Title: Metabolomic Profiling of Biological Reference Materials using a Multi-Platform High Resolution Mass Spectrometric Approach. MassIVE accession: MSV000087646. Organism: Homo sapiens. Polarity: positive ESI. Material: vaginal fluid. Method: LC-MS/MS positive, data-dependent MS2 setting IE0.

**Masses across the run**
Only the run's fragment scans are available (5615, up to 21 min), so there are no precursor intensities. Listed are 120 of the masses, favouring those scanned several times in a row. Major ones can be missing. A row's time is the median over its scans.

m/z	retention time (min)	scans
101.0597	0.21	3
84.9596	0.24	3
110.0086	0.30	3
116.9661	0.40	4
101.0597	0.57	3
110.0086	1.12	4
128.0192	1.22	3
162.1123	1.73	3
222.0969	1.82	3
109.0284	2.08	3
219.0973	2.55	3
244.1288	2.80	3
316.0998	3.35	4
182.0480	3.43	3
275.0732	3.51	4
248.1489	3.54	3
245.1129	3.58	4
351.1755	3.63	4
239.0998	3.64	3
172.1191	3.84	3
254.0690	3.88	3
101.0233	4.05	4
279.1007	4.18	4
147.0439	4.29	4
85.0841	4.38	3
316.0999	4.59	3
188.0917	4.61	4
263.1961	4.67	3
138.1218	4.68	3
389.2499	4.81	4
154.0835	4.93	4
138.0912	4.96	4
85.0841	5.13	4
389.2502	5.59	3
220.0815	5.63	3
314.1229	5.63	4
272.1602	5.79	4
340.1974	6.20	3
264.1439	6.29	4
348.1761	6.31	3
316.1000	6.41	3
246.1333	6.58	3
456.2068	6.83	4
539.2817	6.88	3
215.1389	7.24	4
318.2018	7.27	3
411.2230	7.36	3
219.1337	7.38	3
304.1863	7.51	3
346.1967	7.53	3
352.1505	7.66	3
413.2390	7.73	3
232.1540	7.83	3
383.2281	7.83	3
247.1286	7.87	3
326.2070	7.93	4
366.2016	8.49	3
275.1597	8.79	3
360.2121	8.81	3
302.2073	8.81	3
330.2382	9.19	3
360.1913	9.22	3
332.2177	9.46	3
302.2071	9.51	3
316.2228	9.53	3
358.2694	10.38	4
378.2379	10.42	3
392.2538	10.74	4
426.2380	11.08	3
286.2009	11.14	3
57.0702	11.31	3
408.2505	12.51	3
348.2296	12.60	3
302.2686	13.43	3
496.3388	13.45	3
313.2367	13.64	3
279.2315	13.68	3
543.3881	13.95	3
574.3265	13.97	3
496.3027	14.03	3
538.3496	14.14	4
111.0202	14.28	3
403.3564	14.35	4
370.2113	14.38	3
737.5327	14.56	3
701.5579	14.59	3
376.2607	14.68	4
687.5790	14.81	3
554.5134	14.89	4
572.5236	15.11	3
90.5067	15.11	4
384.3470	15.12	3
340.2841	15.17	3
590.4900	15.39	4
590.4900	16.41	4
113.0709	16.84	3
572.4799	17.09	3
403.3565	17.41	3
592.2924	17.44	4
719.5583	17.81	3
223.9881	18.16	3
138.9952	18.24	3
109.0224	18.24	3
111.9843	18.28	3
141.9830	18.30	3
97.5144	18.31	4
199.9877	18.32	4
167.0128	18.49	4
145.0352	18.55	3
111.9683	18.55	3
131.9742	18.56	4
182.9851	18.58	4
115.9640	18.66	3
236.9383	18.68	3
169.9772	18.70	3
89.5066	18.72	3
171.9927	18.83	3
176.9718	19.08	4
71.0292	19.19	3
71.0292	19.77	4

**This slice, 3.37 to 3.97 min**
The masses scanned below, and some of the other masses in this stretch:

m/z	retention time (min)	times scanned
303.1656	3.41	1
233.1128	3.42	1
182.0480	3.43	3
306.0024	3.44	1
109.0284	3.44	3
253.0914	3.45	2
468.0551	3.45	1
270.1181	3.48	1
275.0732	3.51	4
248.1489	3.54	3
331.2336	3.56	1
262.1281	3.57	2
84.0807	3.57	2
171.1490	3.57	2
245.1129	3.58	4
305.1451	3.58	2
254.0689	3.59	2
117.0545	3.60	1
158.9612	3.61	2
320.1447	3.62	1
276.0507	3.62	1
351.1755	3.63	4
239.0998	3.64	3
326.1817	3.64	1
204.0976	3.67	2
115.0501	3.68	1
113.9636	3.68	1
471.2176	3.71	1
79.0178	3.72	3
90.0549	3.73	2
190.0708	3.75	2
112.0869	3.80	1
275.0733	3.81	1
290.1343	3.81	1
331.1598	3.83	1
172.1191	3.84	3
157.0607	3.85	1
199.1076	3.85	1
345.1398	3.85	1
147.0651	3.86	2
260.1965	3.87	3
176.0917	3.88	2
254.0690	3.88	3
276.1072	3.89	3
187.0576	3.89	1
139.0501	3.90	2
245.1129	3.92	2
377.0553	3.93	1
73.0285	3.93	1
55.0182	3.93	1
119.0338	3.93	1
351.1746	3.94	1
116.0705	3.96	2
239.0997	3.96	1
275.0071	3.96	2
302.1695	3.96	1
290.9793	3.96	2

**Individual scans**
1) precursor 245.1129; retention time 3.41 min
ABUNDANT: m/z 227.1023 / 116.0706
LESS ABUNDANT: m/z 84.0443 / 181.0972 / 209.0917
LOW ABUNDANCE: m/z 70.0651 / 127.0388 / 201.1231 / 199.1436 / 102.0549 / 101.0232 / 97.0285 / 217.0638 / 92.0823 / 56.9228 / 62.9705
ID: [M+H]+ of C10H16N2O5; a weak lead is Glu-Pro, NC(CCC(=O)O)C(=O)N1CCCC1C(=O)O or something close to it. (p = 0.69). Likely class: Carboxylic acids and derivatives.
Peak assignments: 70.0651 = C4H8N+; 84.0443 = C4H6NO+; 116.0706 = C5H10NO2+; 127.0388 = C6H7O3+; 181.0972 = C9H13N2O2+ loss of CH2O2 + H2O; 201.1231 = C9H17N2O3+ loss of CO2; 209.0917 = C10H13N2O3+ loss of 2 H2O; 227.1023 = C10H15N2O4+ loss of H2O

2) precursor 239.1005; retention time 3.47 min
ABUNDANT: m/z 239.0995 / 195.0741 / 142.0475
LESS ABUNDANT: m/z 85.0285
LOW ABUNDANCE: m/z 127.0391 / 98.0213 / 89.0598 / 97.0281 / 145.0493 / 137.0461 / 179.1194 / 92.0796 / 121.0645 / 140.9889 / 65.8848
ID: C9H16N2NaO4+; most likely C9H16N2O4 as [M+Na]+. No structure assigned. (p = 0.94). Likely class: Carboxylic acids and derivatives.
Peak assignments: 85.0285 = C4H5O2+; 89.0598 = C4H9O2+; 97.0281 = C5H5O2+; 98.0213 = C2H5NNaO2+; 121.0645 = C8H9O+; 127.0391 = C6H7O3+; 142.0475 = C4H9NNaO3+ loss of C5H7NO; 145.0493 = C6H9O4+ loss of C3H7N2Na; 195.0741 = C7H12N2NaO3+ loss of C2H4O; 239.0995 = precursor
Structure candidates for C9H16N2O4 [M+Na]+, most likely first: H-thr-pro-oh, CC(O)C(N)C(=O)N1CCCC1C(=O)O, p=0.43; prolylthreonine, CC(O)C(NC(=O)C1CCCN1)C(=O)O, p=0.07; none of these, p=0.50

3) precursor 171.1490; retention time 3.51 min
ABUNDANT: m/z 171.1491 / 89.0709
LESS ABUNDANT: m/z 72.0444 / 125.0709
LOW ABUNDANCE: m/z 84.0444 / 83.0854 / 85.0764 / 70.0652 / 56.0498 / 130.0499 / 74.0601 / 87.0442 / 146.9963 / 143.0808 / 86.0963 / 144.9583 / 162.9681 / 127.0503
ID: C9H19N2O+; most likely C9H18N2O as [M+H]+. No structure assigned. This scan alone may not settle the call. (p = 0.80).
Peak assignments: 56.0498 = C3H6N+; 70.0652 = C4H8N+; 72.0444 = C3H6NO+ loss of C6H13N; 74.0601 = C3H8NO+ loss of C6H11N; 83.0854 = C6H11+ loss of C3H8N2O; 84.0444 = C4H6NO+ loss of C5H13N; 85.0764 = C4H9N2+ loss of C5H10O; 89.0709 = C3H9N2O+ loss of C6H10; 171.1491 = precursor
Structure candidates for C9H18N2O [M+H]+, most likely first: 3-Cyclohexyl-1,1-dimethylurea, CN(C)C(=O)NC1CCCCC1, p=0.22; none of these, p=0.78

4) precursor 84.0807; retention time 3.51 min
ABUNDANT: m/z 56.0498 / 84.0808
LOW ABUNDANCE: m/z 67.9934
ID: C5H10N+; most likely C5H9N as [M+H]+. No structure assigned. This scan alone may not settle the call. (p = 0.90).
Peak assignments: 56.0498 = C3H6N+ loss of C2H4; 84.0808 = precursor
Structure candidates for C5H9N [M+H]+, most likely first: Pentanenitrile, CCCCC#N, p=0.31; 2-Methylbutyronitrile, CCC(C)C#N, p=0.05; 1-methyl-1-azaspiro[2.2]pentane, CN1CC12CC2, p=0.03; none of these, p=0.61

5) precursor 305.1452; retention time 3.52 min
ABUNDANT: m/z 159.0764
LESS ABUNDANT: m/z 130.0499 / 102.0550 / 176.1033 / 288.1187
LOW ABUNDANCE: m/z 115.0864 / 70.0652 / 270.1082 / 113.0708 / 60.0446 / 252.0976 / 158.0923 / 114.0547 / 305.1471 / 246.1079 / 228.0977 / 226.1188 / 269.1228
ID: C11H21N4O6+; most likely C11H20N4O6 as [M+H]+. No structure assigned. (p = 0.99). Likely class: Carboxylic acids and derivatives.
Peak assignments: 60.0446 = C2H6NO+; 70.0652 = C4H8N+; 102.0550 = C4H8NO2+; 113.0708 = C5H9N2O+; 115.0864 = C5H11N2O+; 130.0499 = C5H8NO3+; 158.0923 = C6H12N3O2+; 159.0764 = C6H11N2O3+; 176.1033 = C6H14N3O3+; 252.0976 = C11H14N3O4+ loss of 2 H2O + NH3; 270.1082 = C11H16N3O5+ loss of H2O + NH3; 288.1187 = C11H18N3O6+ loss of NH3; 305.1471 = precursor
Structure candidates for C11H20N4O6 [M+H]+, most likely first: CC(=O)NC(CO)C(=O)NC(CCCNC(N)=O)C(=O)O (in silico), p=0.15; gamma-glutamylcitrulline, NC(=O)NCCCC(NC(=O)CCC(N)C(=O)O)C(=O)O, p=0.07; none of these, p=0.78

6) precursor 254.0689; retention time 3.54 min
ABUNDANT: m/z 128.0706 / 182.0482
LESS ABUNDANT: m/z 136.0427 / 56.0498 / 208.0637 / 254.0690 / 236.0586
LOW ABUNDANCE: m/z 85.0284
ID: C8H16NO6S+; most likely C8H15NO6S as [M+H]+. No structure assigned. (p = 0.99). Likely class: Carboxylic acids and derivatives.
Peak assignments: 56.0498 = C3H6N+; 128.0706 = C6H10NO2+; 136.0427 = C4H10NO2S+; 182.0482 = C5H12NO4S+ loss of C3H4O2; 208.0637 = C7H14NO4S+ loss of CH2O2; 236.0586 = C8H14NO5S+ loss of H2O; 254.0690 = precursor
Structure candidates for C8H15NO6S [M+H]+, most likely first: CC(O)C(=O)NC(CCS(C)(=O)=O)C(=O)O (in silico), p=0.21; none of these, p=0.79

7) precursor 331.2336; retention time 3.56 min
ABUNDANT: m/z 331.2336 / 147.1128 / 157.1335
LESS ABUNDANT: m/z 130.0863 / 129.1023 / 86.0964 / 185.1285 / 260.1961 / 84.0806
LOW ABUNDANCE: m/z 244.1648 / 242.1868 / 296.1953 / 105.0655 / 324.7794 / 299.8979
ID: [M+H]+ of C15H30N4O4; a weak lead is alanylisoleucyllysine, CCC(C)C(NC(=O)C(C)N)C(=O)NC(CCCCN)C(=O)O or something close to it. (p = 0.51). Likely class: Polypeptides.
Peak assignments: 84.0806 = C5H10N+; 86.0964 = C5H12N+; 129.1023 = C6H13N2O+; 130.0863 = C6H12NO2+; 147.1128 = C6H15N2O2+; 157.1335 = C8H17N2O+; 185.1285 = C9H17N2O2+; 260.1961 = C12H26N3O3+ loss of C3H5NO; 331.2336 = precursor
Structure candidates for C15H30N4O4 [M+H]+, most likely first: alanylisoleucyllysine, CCC(C)C(NC(=O)C(C)N)C(=O)NC(CCCCN)C(=O)O, p=0.08; alanylleucyllysine, CC(C)CC(NC(=O)C(C)N)C(=O)NC(CCCCN)C(=O)O, p=0.06; none of these, p=0.86

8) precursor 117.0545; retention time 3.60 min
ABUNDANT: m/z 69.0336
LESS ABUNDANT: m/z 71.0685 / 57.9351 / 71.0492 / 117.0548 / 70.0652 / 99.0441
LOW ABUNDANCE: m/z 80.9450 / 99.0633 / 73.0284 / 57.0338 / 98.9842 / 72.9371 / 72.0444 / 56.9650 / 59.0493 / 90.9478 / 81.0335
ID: Losses from the precursor: H2O to 99.0441, CH2O2 to 71.0492. Fragments with one fitting formula: 99.0441 C5H7O2+, 73.0284 C3H5O2+, 71.0492 C4H7O+, 69.0336 C4H5O+, 57.0338 C3H5O+.

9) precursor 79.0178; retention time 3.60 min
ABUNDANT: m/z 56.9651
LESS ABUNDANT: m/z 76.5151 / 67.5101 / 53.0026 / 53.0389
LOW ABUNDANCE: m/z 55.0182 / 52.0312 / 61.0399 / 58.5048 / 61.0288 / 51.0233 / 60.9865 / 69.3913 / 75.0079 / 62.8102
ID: The ion is C5H3O+. Possibly formed in the source. Some main peaks are unassigned, so the spectrum may be mixed.

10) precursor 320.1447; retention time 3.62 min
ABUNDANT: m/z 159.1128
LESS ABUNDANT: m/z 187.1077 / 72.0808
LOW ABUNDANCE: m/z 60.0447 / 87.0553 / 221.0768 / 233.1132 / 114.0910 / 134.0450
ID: C12H22N3O7+; most likely C12H21N3O7 as [M+H]+. No structure assigned. (p = 1.00).
Peak assignments: 72.0808 = C4H10N+; 159.1128 = C7H15N2O2+; 187.1077 = C8H15N2O3+
Structure candidates for C12H21N3O7 [M+H]+, most likely first: Ser-Val-Asp, CC(C)C(NC(=O)C(N)CO)C(=O)NC(CC(=O)O)C(=O)O, p=0.44; none of these, p=0.56

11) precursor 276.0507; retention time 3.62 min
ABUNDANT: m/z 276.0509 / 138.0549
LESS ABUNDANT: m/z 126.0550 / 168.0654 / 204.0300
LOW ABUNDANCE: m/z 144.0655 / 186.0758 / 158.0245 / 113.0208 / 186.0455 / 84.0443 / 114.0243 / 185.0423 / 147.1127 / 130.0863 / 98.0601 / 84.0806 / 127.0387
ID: Comes out with scan 6, and together they fit one molecule, C8H15NO6S, as [M+H]+ there and [M+Na]+ here. That would make the ion C8H15NNaO6S+.
Peak assignments: 84.0443 = C4H6NO+; 113.0208 = C3H6NaO3+; 126.0550 = C6H8NO2+; 138.0549 = C7H8NO2+; 144.0655 = C6H10NO3+; 158.0245 = C4H9NNaO2S+; 168.0654 = C8H10NO3+; 185.0423 = C6H10NaO5+ loss of C2H5NOS; 186.0758 = C8H12NO4+; 204.0300 = C5H11NNaO4S+ loss of C3H4O2; 276.0509 = precursor

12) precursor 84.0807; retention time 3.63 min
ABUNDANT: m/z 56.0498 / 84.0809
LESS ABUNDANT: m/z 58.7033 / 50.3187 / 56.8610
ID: C5H10N+; most likely C5H9N as [M+H]+. No structure assigned. This scan alone may not settle the call. (p = 0.91).
Peak assignments: 56.0498 = C3H6N+ loss of C2H4; 84.0809 = precursor
Structure candidates for C5H9N [M+H]+, most likely first: Pentanenitrile, CCCCC#N, p=0.31; 2-Methylbutyronitrile, CCC(C)C#N, p=0.06; none of these, p=0.63

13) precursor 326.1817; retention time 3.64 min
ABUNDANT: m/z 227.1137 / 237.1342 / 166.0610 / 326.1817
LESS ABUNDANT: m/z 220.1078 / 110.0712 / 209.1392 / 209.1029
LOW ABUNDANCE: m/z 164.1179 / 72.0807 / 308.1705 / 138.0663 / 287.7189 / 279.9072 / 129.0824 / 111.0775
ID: [M+H]+ of C14H23N5O4; a weak lead is CC(NC(=O)C(Cc1cnc[nH]1)NC(=O)C(N)C(C)C)C(=O)O or something close to it. (p = 0.64). Likely class: Polypeptides.
Peak assignments: 72.0807 = C4H10N+; 110.0712 = C5H8N3+; 138.0663 = C6H8N3O+; 164.1179 = C9H14N3+; 166.0610 = C7H8N3O2+; 209.1029 = C9H13N4O2+; 209.1392 = C10H17N4O+; 220.1078 = C11H14N3O2+; 227.1137 = C9H15N4O3+ loss of C5H9NO; 237.1342 = C11H17N4O2+ loss of C3H7NO2; 326.1817 = precursor

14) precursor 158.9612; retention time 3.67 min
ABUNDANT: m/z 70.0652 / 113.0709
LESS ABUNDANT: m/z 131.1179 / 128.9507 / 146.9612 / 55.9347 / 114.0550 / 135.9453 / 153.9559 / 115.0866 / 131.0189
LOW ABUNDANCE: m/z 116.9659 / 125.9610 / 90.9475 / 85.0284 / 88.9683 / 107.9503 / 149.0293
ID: Likely iron adduct ion: FeC3H5NO3+. (p = 0.96)

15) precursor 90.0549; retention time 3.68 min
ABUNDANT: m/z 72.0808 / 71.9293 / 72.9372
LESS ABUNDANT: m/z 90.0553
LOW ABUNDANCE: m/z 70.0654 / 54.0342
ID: Best ion formula, uncertain: C3H8NO2+. Some main peaks are unassigned, so the spectrum may be mixed.

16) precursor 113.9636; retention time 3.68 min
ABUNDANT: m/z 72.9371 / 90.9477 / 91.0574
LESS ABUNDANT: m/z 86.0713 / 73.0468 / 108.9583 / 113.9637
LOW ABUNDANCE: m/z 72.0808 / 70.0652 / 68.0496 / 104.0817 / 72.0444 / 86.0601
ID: Likely iron adduct ion: FeC2H4NO+. (p = 0.97)

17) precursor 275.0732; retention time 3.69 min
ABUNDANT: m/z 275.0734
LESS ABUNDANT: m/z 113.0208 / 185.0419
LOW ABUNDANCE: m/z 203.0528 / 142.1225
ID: C9H16NaO8+; most likely C9H16O8 as [M+Na]+. No structure assigned. (p = 0.99).
Peak assignments: 113.0208 = C3H6NaO3+; 185.0419 = C6H10NaO5+ loss of C3H6O3; 203.0528 = C6H12NaO6+ loss of C3H4O2; 275.0734 = precursor

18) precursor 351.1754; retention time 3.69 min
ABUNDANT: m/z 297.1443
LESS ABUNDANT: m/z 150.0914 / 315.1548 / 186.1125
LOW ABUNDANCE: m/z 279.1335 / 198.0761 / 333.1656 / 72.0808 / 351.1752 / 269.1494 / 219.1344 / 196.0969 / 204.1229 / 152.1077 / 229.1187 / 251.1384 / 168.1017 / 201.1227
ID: C14H27N2O8+; most likely C14H26N2O8 as [M+H]+. No structure assigned. (p = 0.86). Likely class: Carboxylic acids and derivatives.
Peak assignments: 72.0808 = C4H10N+; 150.0914 = C9H12NO+; 186.1125 = C9H16NO3+; 269.1494 = C13H21N2O4+; 279.1335 = C14H19N2O4+; 297.1443 = C14H21N2O5+ loss of 3 H2O; 315.1548 = C14H23N2O6+ loss of 2 H2O; 333.1656 = C14H25N2O7+ loss of H2O; 351.1752 = precursor

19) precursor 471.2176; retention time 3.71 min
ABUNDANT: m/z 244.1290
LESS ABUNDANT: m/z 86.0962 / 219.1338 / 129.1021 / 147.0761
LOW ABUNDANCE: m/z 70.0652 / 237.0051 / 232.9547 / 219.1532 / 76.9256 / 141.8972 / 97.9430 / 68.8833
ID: Fragments with one fitting formula: 147.0761 C5H11N2O3+, 129.1021 C6H13N2O+, 86.0962 C5H12N+, 70.0652 C4H8N+. Possible markers: 86.0962 (leucine or isoleucine immonium).

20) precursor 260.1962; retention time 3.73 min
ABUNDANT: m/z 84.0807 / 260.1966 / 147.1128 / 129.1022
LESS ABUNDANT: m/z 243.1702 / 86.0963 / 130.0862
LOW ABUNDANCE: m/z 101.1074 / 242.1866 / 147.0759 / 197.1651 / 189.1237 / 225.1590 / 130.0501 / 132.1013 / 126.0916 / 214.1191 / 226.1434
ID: C12H25N3O3, seen as [M+H]+. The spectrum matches H-Lys-Leu-OH, CC(C)CC(NC(=O)C(N)CCCCN)C(=O)O (MSI level 2). Alternative with the same formula: Lysyl-Isoleucine (CCC(C)C(NC(=O)C(N)CCCCN)C(=O)O). (Organic acids and derivatives > Carboxylic acids and derivatives).
Peak assignments: 84.0807 = C5H10N+; 86.0963 = C5H12N+; 101.1074 = C5H13N2+; 126.0916 = C7H12NO+; 129.1022 = C6H13N2O+; 130.0501 = C5H8NO3+; 130.0862 = C6H12NO2+; 132.1013 = C6H14NO2+; 147.0759 = C5H11N2O3+; 147.1128 = C6H15N2O2+; 197.1651 = C11H21N2O+ loss of CH5NO2; 225.1590 = C12H21N2O2+ loss of H2O + NH3; 242.1866 = C12H24N3O2+ loss of H2O; 243.1702 = C12H23N2O3+ loss of NH3; 260.1966 = precursor

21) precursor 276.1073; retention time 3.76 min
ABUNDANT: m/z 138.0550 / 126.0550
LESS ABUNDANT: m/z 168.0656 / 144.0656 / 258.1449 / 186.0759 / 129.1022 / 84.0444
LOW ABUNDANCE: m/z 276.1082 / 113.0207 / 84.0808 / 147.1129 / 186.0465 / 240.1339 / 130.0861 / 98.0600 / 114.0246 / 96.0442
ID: Tentatively N-Acetylmuramic Acid, CC(=O)NC1C(O)OC(CO)C(O)C1OC(C)C(=O)O (C11H19NO8, [M+H-H2O]+). (p = 0.65). Likely class: Organooxygen compounds.
Peak assignments: 84.0444 = C4H6NO+; 84.0808 = C5H10N+; 126.0550 = C6H8NO2+; 138.0550 = C7H8NO2+; 144.0656 = C6H10NO3+; 168.0656 = C8H10NO3+; 186.0759 = C8H12NO4+ loss of C3H6O3; 276.1082 = precursor
Structure candidates, most likely first: N-Acetylmuramic Acid, CC(=O)NC1C(O)OC(CO)C(O)C1OC(C)C(=O)O as [M+H-H2O]+, p=0.65; CC(O)=NC1C2OCC(O2)C(O)C1OC(C)C(=O)O as [M+H]+, p=0.13; none of these, p=0.22

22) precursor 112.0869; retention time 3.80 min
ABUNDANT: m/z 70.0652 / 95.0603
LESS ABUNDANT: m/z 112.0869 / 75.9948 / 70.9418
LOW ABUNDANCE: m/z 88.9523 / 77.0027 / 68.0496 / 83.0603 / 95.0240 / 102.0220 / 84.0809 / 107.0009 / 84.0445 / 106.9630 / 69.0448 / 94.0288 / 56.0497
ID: The ion is C5H10N3+. (p = 1.00).
Peak assignments: 68.0496 = C4H6N+ loss of CH4N2; 70.0652 = C4H8N+ loss of CH2N2; 83.0603 = C4H7N2+ loss of CH3N; 95.0603 = C5H7N2+ loss of NH3; 112.0869 = precursor
Structure candidates for C5H9N3 [M+H]+, most likely first: 2,5-dihydropyrrole-1-carboximidamide, N=C(N)N1CC=CC1, p=0.11; pyrrolidin-2-ylcyanamide, N#CNC1CCCN1, p=0.11; none of these, p=0.78

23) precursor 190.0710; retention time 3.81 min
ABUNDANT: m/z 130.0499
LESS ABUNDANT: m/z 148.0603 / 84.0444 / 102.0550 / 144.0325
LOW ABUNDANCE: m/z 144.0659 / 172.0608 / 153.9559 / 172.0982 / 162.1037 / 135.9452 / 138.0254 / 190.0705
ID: [M+H]+, C7H11NO5, CC(O)=NC(CCC(=O)O)C(=O)O, N-acetyl-dl-glutamic acid [level 2]. (Carboxylic acids and derivatives).
Peak assignments: 84.0444 = C4H6NO+; 102.0550 = C4H8NO2+ loss of C3H4O3; 130.0499 = C5H8NO3+ from *CC(N=C(C)O)C(=O)O; 144.0659 = C6H10NO3+ loss of CH2O2; 148.0603 = C5H10NO4+ loss of C2H2O; 172.0608 = C7H10NO4+ loss of H2O; 190.0705 = precursor

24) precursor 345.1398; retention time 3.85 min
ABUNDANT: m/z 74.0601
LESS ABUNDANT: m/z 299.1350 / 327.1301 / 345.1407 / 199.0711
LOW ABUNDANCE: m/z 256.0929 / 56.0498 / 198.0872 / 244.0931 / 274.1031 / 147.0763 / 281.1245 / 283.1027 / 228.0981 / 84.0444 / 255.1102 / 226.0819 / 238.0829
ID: The ion is C13H21N4O7+. (p = 0.98).
Peak assignments: 56.0498 = C3H6N+; 74.0601 = C3H8NO+; 147.0763 = C5H11N2O3+; 198.0872 = C8H12N3O3+; 199.0711 = C8H11N2O4+; 244.0931 = C9H14N3O5+; 256.0929 = C10H14N3O5+ loss of C3H7NO2; 274.1031 = C10H16N3O6+ loss of C3H5NO; 281.1245 = C12H17N4O4+ loss of CH2O2 + H2O; 299.1350 = C12H19N4O5+ loss of CH2O2; 327.1301 = C13H19N4O6+ loss of H2O; 345.1407 = precursor

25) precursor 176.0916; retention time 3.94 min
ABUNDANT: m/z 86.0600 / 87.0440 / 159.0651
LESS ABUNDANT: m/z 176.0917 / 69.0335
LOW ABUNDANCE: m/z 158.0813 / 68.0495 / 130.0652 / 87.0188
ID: C7H14NO4+; most likely C7H13NO4 as [M+H]+. No structure assigned. (p = 0.96). Likely class: Carboxylic acids and derivatives.
Peak assignments: 69.0335 = C4H5O+; 86.0600 = C4H8NO+ loss of C3H6O3; 87.0440 = C4H7O2+ loss of C3H7NO2; 159.0651 = C7H11O4+ loss of NH3; 176.0917 = precursor
Structure candidates for C7H13NO4 [M+H]+, most likely first: CC(OC(=O)CCCN)C(=O)O (in silico), p=0.06; 3-(4-aminobutanoyloxy)propanoic acid, NCCCC(=O)OCCC(=O)O, p=0.04; none of these, p=0.90

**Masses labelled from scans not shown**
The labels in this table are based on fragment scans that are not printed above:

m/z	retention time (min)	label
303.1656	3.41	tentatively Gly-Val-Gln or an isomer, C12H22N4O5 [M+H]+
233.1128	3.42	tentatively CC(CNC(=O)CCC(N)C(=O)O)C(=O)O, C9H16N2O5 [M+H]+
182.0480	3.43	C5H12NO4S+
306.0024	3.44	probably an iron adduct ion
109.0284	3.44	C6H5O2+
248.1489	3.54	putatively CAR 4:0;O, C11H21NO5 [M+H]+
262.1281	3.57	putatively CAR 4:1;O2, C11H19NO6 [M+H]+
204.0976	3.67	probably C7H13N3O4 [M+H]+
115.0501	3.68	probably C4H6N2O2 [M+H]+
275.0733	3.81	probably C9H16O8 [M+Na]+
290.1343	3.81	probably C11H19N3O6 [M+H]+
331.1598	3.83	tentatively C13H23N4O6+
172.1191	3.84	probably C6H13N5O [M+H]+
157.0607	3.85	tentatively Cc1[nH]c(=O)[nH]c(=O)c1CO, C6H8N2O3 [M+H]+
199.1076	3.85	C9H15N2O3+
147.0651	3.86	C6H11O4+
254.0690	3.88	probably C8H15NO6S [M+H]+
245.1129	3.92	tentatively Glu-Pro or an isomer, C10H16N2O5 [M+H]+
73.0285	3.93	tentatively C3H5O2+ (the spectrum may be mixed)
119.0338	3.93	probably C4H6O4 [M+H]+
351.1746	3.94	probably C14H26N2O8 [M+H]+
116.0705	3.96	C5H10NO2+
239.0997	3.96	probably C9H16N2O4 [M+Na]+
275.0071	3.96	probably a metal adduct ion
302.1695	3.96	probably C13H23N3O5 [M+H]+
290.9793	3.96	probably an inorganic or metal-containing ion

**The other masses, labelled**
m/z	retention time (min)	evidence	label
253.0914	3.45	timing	probably [M+H]+ of the molecule that gives 275.0732 (C9H16O8)
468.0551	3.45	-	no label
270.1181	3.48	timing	probably [M+NH4]+ of the molecule that gives 275.0732 (C9H16O8)
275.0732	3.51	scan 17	probably C9H16O8 [M+Na]+
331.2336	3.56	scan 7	tentatively alanylisoleucyllysine or an isomer, C15H30N4O4 [M+H]+
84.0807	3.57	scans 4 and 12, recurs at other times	probably C5H9N [M+H]+ (perhaps background, or a peak's tail)
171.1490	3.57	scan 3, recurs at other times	probably C9H18N2O [M+H]+ (perhaps background, or a peak's tail)
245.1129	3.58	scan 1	tentatively Glu-Pro or an isomer, C10H16N2O5 [M+H]+
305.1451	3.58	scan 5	probably C11H20N4O6 [M+H]+
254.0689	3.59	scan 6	probably C8H15NO6S [M+H]+
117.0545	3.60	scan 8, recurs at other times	no label (perhaps background, or a peak's tail)
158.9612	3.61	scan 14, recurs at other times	probably an iron adduct ion (perhaps background, or a peak's tail)
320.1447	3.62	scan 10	probably C12H21N3O7 [M+H]+
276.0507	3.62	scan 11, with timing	probably [M+Na]+ of the molecule that gives 254.0689 (C8H15NO6S)
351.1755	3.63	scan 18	probably C14H26N2O8 [M+H]+
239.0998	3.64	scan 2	probably C9H16N2O4 [M+Na]+
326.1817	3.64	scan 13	tentatively CC(NC(=O)C(Cc1cnc[nH]1)NC(=O)C(N)C(C)C)C(=O)O or an isomer, C14H23N5O4 [M+H]+
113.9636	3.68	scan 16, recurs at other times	probably an iron adduct ion (perhaps background, or a peak's tail)
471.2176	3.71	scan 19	no label
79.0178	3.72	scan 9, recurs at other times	probably C5H3O+ (the spectrum may be mixed) (perhaps background, or a peak's tail)
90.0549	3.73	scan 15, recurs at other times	tentatively C3H8NO2+ (the spectrum may be mixed) (perhaps background, or a peak's tail)
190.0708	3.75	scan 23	putatively N-acetyl-dl-glutamic acid, C7H11NO5 [M+H]+
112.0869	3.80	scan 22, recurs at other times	C5H10N3+ (perhaps background, or a peak's tail)
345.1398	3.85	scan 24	C13H21N4O7+
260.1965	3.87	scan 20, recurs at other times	putatively H-Lys-Leu-OH or an isomer, C12H25N3O3 [M+H]+ (perhaps background, or a peak's tail)
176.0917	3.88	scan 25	probably C7H13NO4 [M+H]+
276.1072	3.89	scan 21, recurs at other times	tentatively N-Acetylmuramic Acid, C11H19NO8 [M+H-H2O]+ (perhaps background, or a peak's tail)
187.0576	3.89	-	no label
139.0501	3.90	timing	probably [M+H-H2O]+ of the molecule that gives 157.0607 (tentatively Cc1[nH]c(=O)[nH]c(=O)c1CO)
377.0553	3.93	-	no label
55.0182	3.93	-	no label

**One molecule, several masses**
- At 3.51 min, 3 masses probably come from one molecule, C9H16O8: 275.0732 [M+Na]+, 253.0914 [M+H]+ and 270.1181 [M+NH4]+.
- At 3.59 min, 2 masses probably come from one molecule, C8H15NO6S: 254.0689 [M+H]+ and 276.0507 [M+Na]+.
- At 3.85 min, 2 masses probably come from one molecule, tentatively Cc1[nH]c(=O)[nH]c(=O)c1CO (C6H8N2O3): 157.0607 [M+H]+ and 139.0501 [M+H-H2O]+.